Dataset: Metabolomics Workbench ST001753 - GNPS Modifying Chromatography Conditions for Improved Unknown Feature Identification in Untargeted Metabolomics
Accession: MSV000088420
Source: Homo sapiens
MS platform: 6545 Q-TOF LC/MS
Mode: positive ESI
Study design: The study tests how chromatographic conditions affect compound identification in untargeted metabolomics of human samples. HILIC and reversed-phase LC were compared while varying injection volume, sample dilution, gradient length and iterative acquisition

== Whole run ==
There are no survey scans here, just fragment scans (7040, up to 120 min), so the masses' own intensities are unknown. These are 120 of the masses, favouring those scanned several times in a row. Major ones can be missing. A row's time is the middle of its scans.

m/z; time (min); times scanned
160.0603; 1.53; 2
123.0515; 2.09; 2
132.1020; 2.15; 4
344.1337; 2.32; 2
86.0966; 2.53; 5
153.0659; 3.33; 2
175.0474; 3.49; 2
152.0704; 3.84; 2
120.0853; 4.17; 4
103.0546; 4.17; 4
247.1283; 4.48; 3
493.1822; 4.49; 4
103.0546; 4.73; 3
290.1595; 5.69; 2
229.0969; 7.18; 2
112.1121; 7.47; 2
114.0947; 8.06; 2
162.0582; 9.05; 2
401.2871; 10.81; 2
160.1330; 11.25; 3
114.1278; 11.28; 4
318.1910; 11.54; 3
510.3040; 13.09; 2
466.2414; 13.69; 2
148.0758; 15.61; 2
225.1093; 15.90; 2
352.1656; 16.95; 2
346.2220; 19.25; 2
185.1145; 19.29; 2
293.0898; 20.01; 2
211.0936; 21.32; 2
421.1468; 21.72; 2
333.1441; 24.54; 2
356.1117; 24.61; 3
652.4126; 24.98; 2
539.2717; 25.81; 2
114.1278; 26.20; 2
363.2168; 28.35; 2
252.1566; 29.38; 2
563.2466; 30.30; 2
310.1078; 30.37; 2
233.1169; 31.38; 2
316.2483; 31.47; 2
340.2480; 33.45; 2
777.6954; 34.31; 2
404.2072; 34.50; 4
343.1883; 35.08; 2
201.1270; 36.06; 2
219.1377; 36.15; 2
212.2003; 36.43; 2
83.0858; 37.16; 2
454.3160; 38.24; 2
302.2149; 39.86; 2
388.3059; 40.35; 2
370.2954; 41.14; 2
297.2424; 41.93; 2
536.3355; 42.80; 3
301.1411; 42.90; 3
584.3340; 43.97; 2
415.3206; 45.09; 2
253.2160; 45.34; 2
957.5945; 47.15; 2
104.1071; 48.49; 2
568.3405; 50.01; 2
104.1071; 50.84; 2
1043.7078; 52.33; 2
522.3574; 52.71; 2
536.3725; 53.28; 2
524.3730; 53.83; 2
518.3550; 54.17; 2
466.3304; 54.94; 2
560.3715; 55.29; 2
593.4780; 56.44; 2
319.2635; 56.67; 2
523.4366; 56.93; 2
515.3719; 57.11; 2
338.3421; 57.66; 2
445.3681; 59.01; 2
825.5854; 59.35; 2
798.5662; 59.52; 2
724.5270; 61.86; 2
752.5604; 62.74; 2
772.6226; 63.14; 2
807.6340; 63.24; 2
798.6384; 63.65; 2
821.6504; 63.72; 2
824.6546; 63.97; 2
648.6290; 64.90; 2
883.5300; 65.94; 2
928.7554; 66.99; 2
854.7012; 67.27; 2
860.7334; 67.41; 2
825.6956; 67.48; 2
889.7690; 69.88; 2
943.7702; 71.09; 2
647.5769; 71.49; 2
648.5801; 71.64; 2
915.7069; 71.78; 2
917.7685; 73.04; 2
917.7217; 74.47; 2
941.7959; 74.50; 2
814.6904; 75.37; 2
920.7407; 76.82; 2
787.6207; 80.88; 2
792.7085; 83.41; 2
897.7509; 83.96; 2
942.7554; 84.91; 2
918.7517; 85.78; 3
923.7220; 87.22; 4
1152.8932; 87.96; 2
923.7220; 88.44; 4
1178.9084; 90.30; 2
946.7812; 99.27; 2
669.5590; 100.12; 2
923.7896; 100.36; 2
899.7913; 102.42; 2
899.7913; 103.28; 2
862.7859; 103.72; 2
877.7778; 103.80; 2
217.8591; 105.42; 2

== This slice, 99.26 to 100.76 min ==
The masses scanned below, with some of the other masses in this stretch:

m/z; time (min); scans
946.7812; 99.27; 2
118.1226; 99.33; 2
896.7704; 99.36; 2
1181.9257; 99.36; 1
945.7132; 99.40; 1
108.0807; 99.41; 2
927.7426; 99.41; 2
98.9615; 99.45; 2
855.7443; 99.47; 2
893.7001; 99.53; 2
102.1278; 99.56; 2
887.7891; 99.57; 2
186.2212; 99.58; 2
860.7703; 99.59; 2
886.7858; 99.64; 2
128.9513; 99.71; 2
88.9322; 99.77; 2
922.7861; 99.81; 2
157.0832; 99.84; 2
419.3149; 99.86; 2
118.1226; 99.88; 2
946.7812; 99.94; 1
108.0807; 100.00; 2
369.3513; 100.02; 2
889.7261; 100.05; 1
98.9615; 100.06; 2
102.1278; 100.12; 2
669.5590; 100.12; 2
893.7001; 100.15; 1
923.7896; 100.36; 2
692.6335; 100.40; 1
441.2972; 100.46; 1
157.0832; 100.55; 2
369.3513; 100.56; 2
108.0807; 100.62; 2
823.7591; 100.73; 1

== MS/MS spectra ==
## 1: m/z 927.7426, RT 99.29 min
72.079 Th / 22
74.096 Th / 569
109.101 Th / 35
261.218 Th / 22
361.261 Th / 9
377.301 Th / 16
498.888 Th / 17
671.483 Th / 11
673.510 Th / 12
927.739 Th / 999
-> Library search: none. No confident formula. Small ions: 109.101 C8H13+, 74.096 C4H12N+.

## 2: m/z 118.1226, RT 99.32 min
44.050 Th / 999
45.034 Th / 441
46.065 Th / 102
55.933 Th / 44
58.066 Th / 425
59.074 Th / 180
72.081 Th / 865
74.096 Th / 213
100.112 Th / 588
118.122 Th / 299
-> N,N-Diethylethanolamine, C6H15NO, [M+H]+, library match (level 2). SMILES CCN(CC)CCO.
Annotated peaks: 44.050 = C2H6N+ loss of C4H10O | 45.034 = C2H5O+ loss of C4H11N | 46.065 = C2H8N+ loss of C4H8O | 58.066 = C3H8N+ loss of C3H8O | 72.081 = C4H10N+ loss of C2H6O | 74.096 = C4H12N+ loss of C2H4O | 100.112 = C6H14N+ loss of H2O | 118.122 = C6H16NO+ precursor

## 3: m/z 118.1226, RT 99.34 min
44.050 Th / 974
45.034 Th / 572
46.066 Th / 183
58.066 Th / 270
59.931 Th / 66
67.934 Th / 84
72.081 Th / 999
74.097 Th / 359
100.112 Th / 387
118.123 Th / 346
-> Putatively N,N-Diethylethanolamine (C6H15NO, [M+H]+): CCN(CC)CCO. (Organic nitrogen compounds / Organonitrogen compounds).
Annotated peaks: 44.050 = C2H6N+ loss of C4H10O | 45.034 = C2H5O+ loss of C4H11N | 46.066 = C2H8N+ loss of C4H8O | 58.066 = C3H8N+ loss of C3H8O | 72.081 = C4H10N+ loss of C2H6O | 74.097 = C4H12N+ loss of C2H4O | 100.112 = C6H14N+ loss of H2O | 118.123 = C6H16NO+ precursor

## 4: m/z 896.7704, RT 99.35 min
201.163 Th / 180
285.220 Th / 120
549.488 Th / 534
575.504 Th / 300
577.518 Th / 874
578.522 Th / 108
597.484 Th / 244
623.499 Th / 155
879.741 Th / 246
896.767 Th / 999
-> Lipid: TG 54:6 (C57H98O6, [M+NH4]+).
Annotated peaks: 201.163 = C15H21+ | 285.220 = C20H29O+ | 549.488 = C35H65O4+ | 575.504 = C37H67O4+ | 577.518 = C37H69O4+ | 597.484 = C39H65O4+ | 623.499 = C41H67O4+ | 879.741 = C57H99O6+ loss of NH3 | 896.767 = C57H102NO6+ precursor

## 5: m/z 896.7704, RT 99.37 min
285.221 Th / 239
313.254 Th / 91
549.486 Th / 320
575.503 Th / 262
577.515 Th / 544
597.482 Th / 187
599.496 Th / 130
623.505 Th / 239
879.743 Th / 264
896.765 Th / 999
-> [M+NH4]+ of TG 54:6, C57H98O6 (rule-based lipid annotation).
Annotated peaks: 285.221 = C20H29O+ | 549.486 = C35H65O4+ | 575.503 = C37H67O4+ | 577.515 = C37H69O4+ | 623.505 = C41H67O4+ | 879.743 = C57H99O6+ loss of NH3 | 896.765 = C57H102NO6+ precursor

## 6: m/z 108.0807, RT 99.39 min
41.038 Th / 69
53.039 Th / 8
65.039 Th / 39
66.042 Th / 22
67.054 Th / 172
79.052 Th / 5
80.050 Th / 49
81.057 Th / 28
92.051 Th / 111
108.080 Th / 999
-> Ion formula C7H10N+; adduct and structure open. (p = 1.00). Class: Pyridines and derivatives.
Annotated peaks: 41.038 = C3H5+ loss of C4H5N | 53.039 = C4H5+ loss of C3H5N | 65.039 = C5H5+ loss of C2H5N | 67.054 = C5H7+ loss of C2H3N | 108.080 = C7H10N+ precursor

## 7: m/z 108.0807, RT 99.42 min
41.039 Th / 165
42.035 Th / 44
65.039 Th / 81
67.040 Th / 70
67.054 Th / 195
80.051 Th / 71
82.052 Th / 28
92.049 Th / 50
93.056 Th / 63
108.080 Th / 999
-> Ion formula probably C7H10N+. This spectrum alone may not be enough to confirm it. (p = 0.84).
Annotated peaks: 41.039 = C3H5+ loss of C4H5N | 42.035 = C2H4N+ loss of C5H6 | 65.039 = C5H5+ loss of C2H5N | 67.054 = C5H7+ loss of C2H3N | 92.049 = C6H6N+ loss of CH4 | 108.080 = C7H10N+ precursor

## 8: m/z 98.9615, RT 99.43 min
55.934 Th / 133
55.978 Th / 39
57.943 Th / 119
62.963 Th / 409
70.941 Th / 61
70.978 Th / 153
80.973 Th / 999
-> Likely inorganic or metal-containing ion. (p = 0.80)

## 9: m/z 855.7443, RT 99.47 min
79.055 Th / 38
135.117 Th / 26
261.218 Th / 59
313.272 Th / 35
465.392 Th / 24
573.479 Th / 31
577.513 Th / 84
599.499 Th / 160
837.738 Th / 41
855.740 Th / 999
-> Ion formula probably C55H99O6+.

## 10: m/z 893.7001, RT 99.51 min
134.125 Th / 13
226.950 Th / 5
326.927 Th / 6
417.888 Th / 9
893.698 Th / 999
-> Ion formula probably C55H98KO6+. Another ion of the same compound would help confirm this.

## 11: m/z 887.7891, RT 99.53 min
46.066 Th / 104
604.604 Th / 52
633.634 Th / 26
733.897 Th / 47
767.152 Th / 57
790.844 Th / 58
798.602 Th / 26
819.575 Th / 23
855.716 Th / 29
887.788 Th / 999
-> Ion formula probably C56H104NO6+. What was isolated is the M+1 isotope of that ion.

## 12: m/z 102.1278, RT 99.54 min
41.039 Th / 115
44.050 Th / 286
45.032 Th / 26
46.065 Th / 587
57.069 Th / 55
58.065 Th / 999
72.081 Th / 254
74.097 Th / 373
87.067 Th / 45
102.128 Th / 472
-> Ion formula C6H16N+; adduct and structure open. (p = 1.00). Class: Organonitrogen compounds.
Annotated peaks: 41.039 = C3H5+ | 44.050 = C2H6N+ loss of C4H10 | 46.065 = C2H8N+ loss of C4H8 | 57.069 = C4H9+ loss of C2H7N | 58.065 = C3H8N+ loss of C3H8 | 72.081 = C4H10N+ loss of C2H6 | 74.097 = C4H12N+ loss of C2H4 | 102.128 = C6H16N+ precursor

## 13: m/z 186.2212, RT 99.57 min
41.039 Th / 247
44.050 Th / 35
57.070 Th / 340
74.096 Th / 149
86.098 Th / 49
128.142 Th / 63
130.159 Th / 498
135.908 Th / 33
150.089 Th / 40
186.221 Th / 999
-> Ion formula C12H28N+; adduct and structure open. (p = 1.00). Class: Organonitrogen compounds.
Annotated peaks: 41.039 = C3H5+ | 44.050 = C2H6N+ | 57.070 = C4H9+ | 74.096 = C4H12N+ | 130.159 = C8H20N+ loss of C4H8 | 186.221 = C12H28N+ precursor

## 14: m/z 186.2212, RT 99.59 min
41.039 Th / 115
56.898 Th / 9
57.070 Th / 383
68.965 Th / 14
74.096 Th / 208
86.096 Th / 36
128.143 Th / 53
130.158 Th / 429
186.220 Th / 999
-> Tributylamine, C12H27N, [M+H]+, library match (level 2). SMILES CCCCN(CCCC)CCCC.
Annotated peaks: 57.070 = C4H9+ (*CCCC) | 74.096 = C4H12N+ | 86.096 = C5H12N+ | 128.143 = C8H18N+ (*N(CCCC)CCCC) | 130.158 = C8H20N+ (*N(CCCC)CCCC) | 186.220 = C12H28N+ precursor

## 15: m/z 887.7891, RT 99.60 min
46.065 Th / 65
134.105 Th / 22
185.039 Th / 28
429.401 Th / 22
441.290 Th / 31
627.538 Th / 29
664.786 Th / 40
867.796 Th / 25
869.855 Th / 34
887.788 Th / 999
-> Ion formula probably C56H104NO6+. What was isolated is the M+1 isotope of that ion.

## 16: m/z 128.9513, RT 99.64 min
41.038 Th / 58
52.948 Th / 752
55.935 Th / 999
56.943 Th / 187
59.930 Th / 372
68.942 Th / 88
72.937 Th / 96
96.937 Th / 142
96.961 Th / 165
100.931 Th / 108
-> Likely inorganic or metal-containing ion. (p = 0.80)

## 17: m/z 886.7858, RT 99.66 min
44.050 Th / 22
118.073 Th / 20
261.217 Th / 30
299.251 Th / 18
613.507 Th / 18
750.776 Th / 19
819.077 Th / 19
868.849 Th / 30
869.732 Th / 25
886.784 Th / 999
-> Ion formula probably C56H104NO6+.

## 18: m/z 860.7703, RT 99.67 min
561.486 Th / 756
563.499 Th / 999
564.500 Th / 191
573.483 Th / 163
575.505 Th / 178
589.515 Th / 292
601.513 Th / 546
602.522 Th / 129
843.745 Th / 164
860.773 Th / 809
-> triacylglycerol; TG 51:3; C54H98O6; [M+NH4]+. Sum composition; the individual chains are not resolved.
Annotated peaks: 561.486 = C36H65O4+ | 575.505 = C37H67O4+ | 589.515 = C38H69O4+ | 843.745 = C54H99O6+ loss of NH3 | 860.773 = C54H102NO6+ precursor

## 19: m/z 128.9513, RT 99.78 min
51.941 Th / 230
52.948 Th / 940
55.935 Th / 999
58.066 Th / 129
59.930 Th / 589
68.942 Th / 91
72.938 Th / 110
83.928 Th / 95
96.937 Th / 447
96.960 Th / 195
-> Likely inorganic or metal-containing ion. (p = 0.80)

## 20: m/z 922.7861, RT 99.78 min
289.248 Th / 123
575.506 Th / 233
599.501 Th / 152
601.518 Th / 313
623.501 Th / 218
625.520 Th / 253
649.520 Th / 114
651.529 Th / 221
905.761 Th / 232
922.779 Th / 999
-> Ion formula C59H104NO6+; adduct and structure open. (p = 1.00). Class: Glycerolipids.
Annotated peaks: 575.506 = C40H65NO+• | 599.501 = C39H67O4+ | 601.518 = C39H69O4+ | 623.501 = C41H67O4+ | 625.520 = C41H69O4+ | 649.520 = C43H69O4+ | 905.761 = C59H101O6+ loss of NH3 | 922.779 = C59H104NO6+ precursor

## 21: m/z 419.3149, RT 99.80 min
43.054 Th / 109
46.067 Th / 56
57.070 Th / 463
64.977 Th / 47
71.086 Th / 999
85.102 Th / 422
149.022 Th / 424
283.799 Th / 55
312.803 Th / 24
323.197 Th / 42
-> Ion formula probably C26H43O4+. This spectrum alone may not be enough to confirm it. (p = 0.69).
Annotated peaks: 43.054 = C3H7+ | 57.070 = C4H9+ | 71.086 = C5H11+ | 85.102 = C6H13+

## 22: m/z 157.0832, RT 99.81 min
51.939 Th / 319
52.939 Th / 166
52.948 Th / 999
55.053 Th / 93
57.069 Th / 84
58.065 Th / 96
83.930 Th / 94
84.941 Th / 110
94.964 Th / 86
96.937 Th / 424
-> Likely inorganic or metal-containing ion. (p = 0.80)

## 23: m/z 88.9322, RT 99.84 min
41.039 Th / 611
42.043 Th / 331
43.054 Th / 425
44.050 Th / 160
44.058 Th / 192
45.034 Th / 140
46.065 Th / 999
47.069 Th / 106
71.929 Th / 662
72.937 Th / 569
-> Probably not a sample metabolite as such: iron adduct ion, FeHO2+. (p = 0.97)

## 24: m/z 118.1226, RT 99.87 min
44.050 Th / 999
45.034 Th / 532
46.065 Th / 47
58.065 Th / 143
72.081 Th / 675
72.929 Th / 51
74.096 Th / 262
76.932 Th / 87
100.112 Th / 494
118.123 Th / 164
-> [M+H]+, C6H15NO, CCN(CC)CCO, N,N-Diethylethanolamine [level 2].
Annotated peaks: 44.050 = C2H6N+ loss of C4H10O | 45.034 = C2H5O+ loss of C4H11N | 46.065 = C2H8N+ loss of C4H8O | 58.065 = C3H8N+ loss of C3H8O | 72.081 = C4H10N+ loss of C2H6O | 74.096 = C4H12N+ loss of C2H4O | 100.112 = C6H14N+ loss of H2O | 118.123 = C6H16NO+ precursor

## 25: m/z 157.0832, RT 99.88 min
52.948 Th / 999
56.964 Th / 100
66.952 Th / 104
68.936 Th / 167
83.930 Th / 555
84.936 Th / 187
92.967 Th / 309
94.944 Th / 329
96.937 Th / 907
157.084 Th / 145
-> Likely inorganic or metal-containing ion. (p = 0.80)

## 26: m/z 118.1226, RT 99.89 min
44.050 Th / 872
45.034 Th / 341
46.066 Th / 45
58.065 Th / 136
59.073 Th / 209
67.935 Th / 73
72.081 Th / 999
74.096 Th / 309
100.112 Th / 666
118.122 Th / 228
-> C6H15NO, seen as [M+H]+. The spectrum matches N,N-Diethylethanolamine, CCN(CC)CCO (MSI level 2). Class: Organic nitrogen compounds / Organonitrogen compounds.
Annotated peaks: 44.050 = C2H6N+ loss of C4H10O | 45.034 = C2H5O+ loss of C4H11N | 46.066 = C2H8N+ loss of C4H8O | 58.065 = C3H8N+ loss of C3H8O | 72.081 = C4H10N+ loss of C2H6O | 74.096 = C4H12N+ loss of C2H4O | 100.112 = C6H14N+ loss of H2O | 118.122 = C6H16NO+ precursor

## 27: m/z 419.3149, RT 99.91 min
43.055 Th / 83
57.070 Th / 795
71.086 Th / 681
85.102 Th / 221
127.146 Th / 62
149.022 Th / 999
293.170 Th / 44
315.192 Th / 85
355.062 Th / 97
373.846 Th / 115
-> Ion formula probably C26H43O4+. This spectrum alone may not be enough to confirm it. (p = 0.67).
Annotated peaks: 43.055 = C3H7+ | 57.070 = C4H9+ | 71.086 = C5H11+

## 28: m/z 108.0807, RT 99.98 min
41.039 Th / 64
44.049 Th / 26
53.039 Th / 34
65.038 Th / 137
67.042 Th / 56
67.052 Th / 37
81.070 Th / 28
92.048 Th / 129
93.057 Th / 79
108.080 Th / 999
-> Tentatively 2,6-Dimethylpyridine, Cc1cccc(C)n1 (C7H9N, [M+H]+). (p = 0.56).
Possible structures for C7H9N [M+H]+ (probability): 2,6-Dimethylpyridine, Cc1cccc(C)n1, p=0.56 | 2,4-Lutidine, Cc1ccnc(C)c1, p=0.16 | 2,5-dimethylpyridine, Cc1ccc(C)nc1, p=0.03 | none of these, p=0.25
Annotated peaks: 41.039 = C3H5+ loss of C4H5N | 44.049 = C2H6N+ loss of C5H4 | 53.039 = C4H5+ loss of C3H5N | 65.038 = C5H5+ loss of C2H5N | 81.070 = C6H9+ loss of HCN | 93.057 = C6H7N+• | 108.080 = C7H10N+ precursor

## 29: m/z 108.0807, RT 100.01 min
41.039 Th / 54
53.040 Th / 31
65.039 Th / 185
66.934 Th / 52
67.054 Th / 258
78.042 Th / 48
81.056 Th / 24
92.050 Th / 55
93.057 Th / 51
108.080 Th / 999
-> Ion formula probably C7H10N+. This spectrum alone may not be enough to confirm it. (p = 0.84).
Annotated peaks: 41.039 = C3H5+ loss of C4H5N | 65.039 = C5H5+ loss of C2H5N | 67.054 = C5H7+ loss of C2H3N | 92.050 = C6H6N+ loss of CH4 | 93.057 = C6H7N+• | 108.080 = C7H10N+ precursor

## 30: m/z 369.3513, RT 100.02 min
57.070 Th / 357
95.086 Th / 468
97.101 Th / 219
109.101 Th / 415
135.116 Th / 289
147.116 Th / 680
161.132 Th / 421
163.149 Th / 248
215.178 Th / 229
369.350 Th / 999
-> Precursor ion composition C27H45+; no structure assigned.
Annotated peaks: 57.070 = C4H9+ | 95.086 = C7H11+ | 97.101 = C7H13+ | 109.101 = C8H13+ | 135.116 = C10H15+ | 147.116 = C11H15+ | 161.132 = C12H17+ | 163.149 = C12H19+ | 369.350 = C27H45+ precursor

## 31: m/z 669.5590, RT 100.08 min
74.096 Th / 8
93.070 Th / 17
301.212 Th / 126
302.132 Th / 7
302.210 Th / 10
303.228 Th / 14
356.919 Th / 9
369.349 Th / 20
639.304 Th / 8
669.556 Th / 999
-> Likely the lipid CE 18:3 (C45H74O2, [M+Na]+). (p = 0.78).
Annotated peaks: 93.070 = C7H9+ | 301.212 = C18H30NaO2+ | 303.228 = C18H32NaO2+ | 669.556 = C45H74NaO2+ precursor

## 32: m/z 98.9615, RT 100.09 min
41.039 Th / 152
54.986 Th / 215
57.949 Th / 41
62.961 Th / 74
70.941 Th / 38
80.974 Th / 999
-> Likely inorganic or metal-containing ion. (p = 0.80)

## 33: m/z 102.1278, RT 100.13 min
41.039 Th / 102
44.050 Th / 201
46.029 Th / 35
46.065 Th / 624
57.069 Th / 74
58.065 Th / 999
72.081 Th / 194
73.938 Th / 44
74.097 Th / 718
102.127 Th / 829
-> Tentatively Triethylamine, CCN(CC)CC or a related isomer (C6H15N, [M+H]+). (p = 0.50). Class: Organonitrogen compounds.
Possible structures for C6H15N [M+H]+ (probability): Triethylamine, CCN(CC)CC, p=0.48 | none of these, p=0.52
Annotated peaks: 41.039 = C3H5+ | 44.050 = C2H6N+ loss of C4H10 | 46.065 = C2H8N+ loss of C4H8 | 57.069 = C4H9+ loss of C2H7N | 58.065 = C3H8N+ loss of C3H8 | 72.081 = C4H10N+ loss of C2H6 | 74.097 = C4H12N+ loss of C2H4 | 102.127 = C6H16N+ precursor

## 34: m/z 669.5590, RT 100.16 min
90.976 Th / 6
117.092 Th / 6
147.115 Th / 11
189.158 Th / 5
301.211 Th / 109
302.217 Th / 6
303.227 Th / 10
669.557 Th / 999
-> Ion formula probably C45H74NaO2+. This scan alone may not settle the call.

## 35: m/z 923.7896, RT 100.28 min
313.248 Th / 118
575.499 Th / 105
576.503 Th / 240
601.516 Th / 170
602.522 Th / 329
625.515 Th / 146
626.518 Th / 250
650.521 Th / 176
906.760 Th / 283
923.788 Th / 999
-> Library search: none. No confident formula. Losses from the precursor: NH3 to 906.760.

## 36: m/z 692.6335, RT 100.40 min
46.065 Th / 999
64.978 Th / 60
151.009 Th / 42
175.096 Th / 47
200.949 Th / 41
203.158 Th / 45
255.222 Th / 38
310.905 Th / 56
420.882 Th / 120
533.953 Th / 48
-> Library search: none. Ranked ion formulas (unconfirmed): C47H82NO2+, score 0.09. Small ions: 46.065 C2H8N+.

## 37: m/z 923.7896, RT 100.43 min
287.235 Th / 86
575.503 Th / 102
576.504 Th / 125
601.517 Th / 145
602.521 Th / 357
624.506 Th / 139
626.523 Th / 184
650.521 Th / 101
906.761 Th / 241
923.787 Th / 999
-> Ion formula C59H104NO6+; adduct and structure open. What was isolated is the M+1 isotope of that ion. (p = 0.98)

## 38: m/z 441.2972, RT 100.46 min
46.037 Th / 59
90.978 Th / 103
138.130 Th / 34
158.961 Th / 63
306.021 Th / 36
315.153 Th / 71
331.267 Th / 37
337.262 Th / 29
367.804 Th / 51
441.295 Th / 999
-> Ion formula probably C26H42NaO4+. Another ion of the same compound would help confirm this.

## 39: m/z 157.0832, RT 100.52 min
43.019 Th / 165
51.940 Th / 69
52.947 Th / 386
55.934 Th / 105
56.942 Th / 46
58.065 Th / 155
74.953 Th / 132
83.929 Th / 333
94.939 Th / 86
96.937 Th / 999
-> Likely inorganic or metal-containing ion. (p = 0.80)

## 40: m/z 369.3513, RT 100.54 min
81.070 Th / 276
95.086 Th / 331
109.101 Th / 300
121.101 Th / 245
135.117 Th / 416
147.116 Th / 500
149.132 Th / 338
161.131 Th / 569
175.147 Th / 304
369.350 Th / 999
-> Tentatively Cholesterol, CC(C)CCCC(C)C1CCC2C3CC=C4CC(O)CCC4(C)C3CCC12C (C27H46O, [M+H-H2O]+). (p = 0.60). Class: Steroids and steroid derivatives.
Possible structures for C27H46O [M+H-H2O]+ (probability): Cholesterol, CC(C)CCCC(C)C1CCC2C3CC=C4CC(O)CCC4(C)C3CCC12C, p=0.60 | none of these, p=0.40
Annotated peaks: 81.070 = C6H9+ | 95.086 = C7H11+ | 109.101 = C8H13+ | 121.101 = C9H13+ | 135.117 = C10H15+ | 147.116 = C11H15+ | 149.132 = C11H17+ | 161.131 = C12H17+ | 175.147 = C13H19+ | 369.350 = C27H45+ precursor

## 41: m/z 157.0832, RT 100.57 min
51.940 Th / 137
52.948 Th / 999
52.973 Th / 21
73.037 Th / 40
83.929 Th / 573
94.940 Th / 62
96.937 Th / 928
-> Likely inorganic or metal-containing ion. (p = 0.80)

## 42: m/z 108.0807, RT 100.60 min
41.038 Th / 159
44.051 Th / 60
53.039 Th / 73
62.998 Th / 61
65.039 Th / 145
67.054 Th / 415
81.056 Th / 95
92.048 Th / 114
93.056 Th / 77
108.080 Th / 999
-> Ion formula probably C7H10N+. This spectrum alone may not be enough to confirm it. (p = 0.84).
Annotated peaks: 41.038 = C3H5+ loss of C4H5N | 53.039 = C4H5+ loss of C3H5N | 65.039 = C5H5+ loss of C2H5N | 67.054 = C5H7+ loss of C2H3N | 92.048 = C6H6N+ loss of CH4 | 108.080 = C7H10N+ precursor

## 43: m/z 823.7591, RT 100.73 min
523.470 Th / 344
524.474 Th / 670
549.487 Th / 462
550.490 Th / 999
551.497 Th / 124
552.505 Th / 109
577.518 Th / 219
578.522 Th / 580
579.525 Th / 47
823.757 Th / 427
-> Ion formula C51H100NO6+; adduct and structure open. What was isolated is the M+1 isotope of that ion.

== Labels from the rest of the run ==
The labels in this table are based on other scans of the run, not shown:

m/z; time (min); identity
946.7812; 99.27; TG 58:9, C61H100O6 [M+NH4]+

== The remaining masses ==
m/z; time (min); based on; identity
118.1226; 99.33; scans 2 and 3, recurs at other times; putatively N,N-Diethylethanolamine, C6H15NO [M+H]+, usually a lab contaminant (perhaps background, or a peak's tail)
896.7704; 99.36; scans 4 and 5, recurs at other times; TG 54:6, C57H98O6 [M+NH4]+ (perhaps background, or a peak's tail)
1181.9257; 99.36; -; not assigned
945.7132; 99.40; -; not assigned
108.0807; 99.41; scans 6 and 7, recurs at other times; C7H10N+ (perhaps background, or a peak's tail)
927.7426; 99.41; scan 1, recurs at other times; not assigned (perhaps background, or a peak's tail)
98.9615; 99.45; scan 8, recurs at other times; probably an inorganic or metal-containing ion (perhaps background, or a peak's tail)
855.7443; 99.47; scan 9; tentatively C55H99O6+
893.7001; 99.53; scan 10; tentatively C55H98KO6+
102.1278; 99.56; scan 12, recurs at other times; C6H16N+ (perhaps background, or a peak's tail)
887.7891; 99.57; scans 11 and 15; perhaps an isotope peak of C56H104NO6+
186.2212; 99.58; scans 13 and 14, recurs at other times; putatively Tributylamine, C12H27N [M+H]+, usually a lab contaminant (perhaps background, or a peak's tail)
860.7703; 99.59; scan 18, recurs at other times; TG 51:3, C54H98O6 [M+NH4]+ (perhaps background, or a peak's tail)
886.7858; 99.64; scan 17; tentatively C56H104NO6+
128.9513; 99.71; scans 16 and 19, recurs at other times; probably an inorganic or metal-containing ion (perhaps background, or a peak's tail)
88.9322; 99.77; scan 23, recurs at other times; probably an iron adduct ion (perhaps background, or a peak's tail)
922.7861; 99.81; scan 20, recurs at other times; C59H104NO6+ (perhaps background, or a peak's tail)
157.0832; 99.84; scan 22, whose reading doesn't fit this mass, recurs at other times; not assigned (perhaps background, or a peak's tail)
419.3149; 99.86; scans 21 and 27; tentatively C26H43O4+
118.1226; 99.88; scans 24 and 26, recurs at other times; putatively N,N-Diethylethanolamine, C6H15NO [M+H]+, usually a lab contaminant (perhaps background, or a peak's tail)
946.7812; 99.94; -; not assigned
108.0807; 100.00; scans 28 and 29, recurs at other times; tentatively 2,6-Dimethylpyridine, C7H9N [M+H]+, usually a lab contaminant (perhaps background, or a peak's tail)
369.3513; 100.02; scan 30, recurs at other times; C27H45+ (perhaps background, or a peak's tail)
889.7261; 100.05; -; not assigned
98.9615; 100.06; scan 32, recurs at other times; probably an inorganic or metal-containing ion (perhaps background, or a peak's tail)
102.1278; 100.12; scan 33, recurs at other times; tentatively Triethylamine or an isomer, C6H15N [M+H]+, usually a lab contaminant (perhaps background, or a peak's tail)
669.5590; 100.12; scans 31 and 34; likely CE 18:3, C45H74O2 [M+Na]+
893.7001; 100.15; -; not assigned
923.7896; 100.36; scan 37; perhaps an isotope peak of C59H104NO6+
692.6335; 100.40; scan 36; not assigned
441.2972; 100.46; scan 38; tentatively C26H42NaO4+
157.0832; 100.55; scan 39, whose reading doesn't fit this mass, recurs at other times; not assigned (perhaps background, or a peak's tail)
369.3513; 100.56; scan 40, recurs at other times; tentatively Cholesterol, C27H46O [M+H-H2O]+ (perhaps background, or a peak's tail)
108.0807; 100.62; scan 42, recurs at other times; tentatively C7H10N+ (perhaps background, or a peak's tail)
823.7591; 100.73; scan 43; perhaps an isotope peak of C51H100NO6+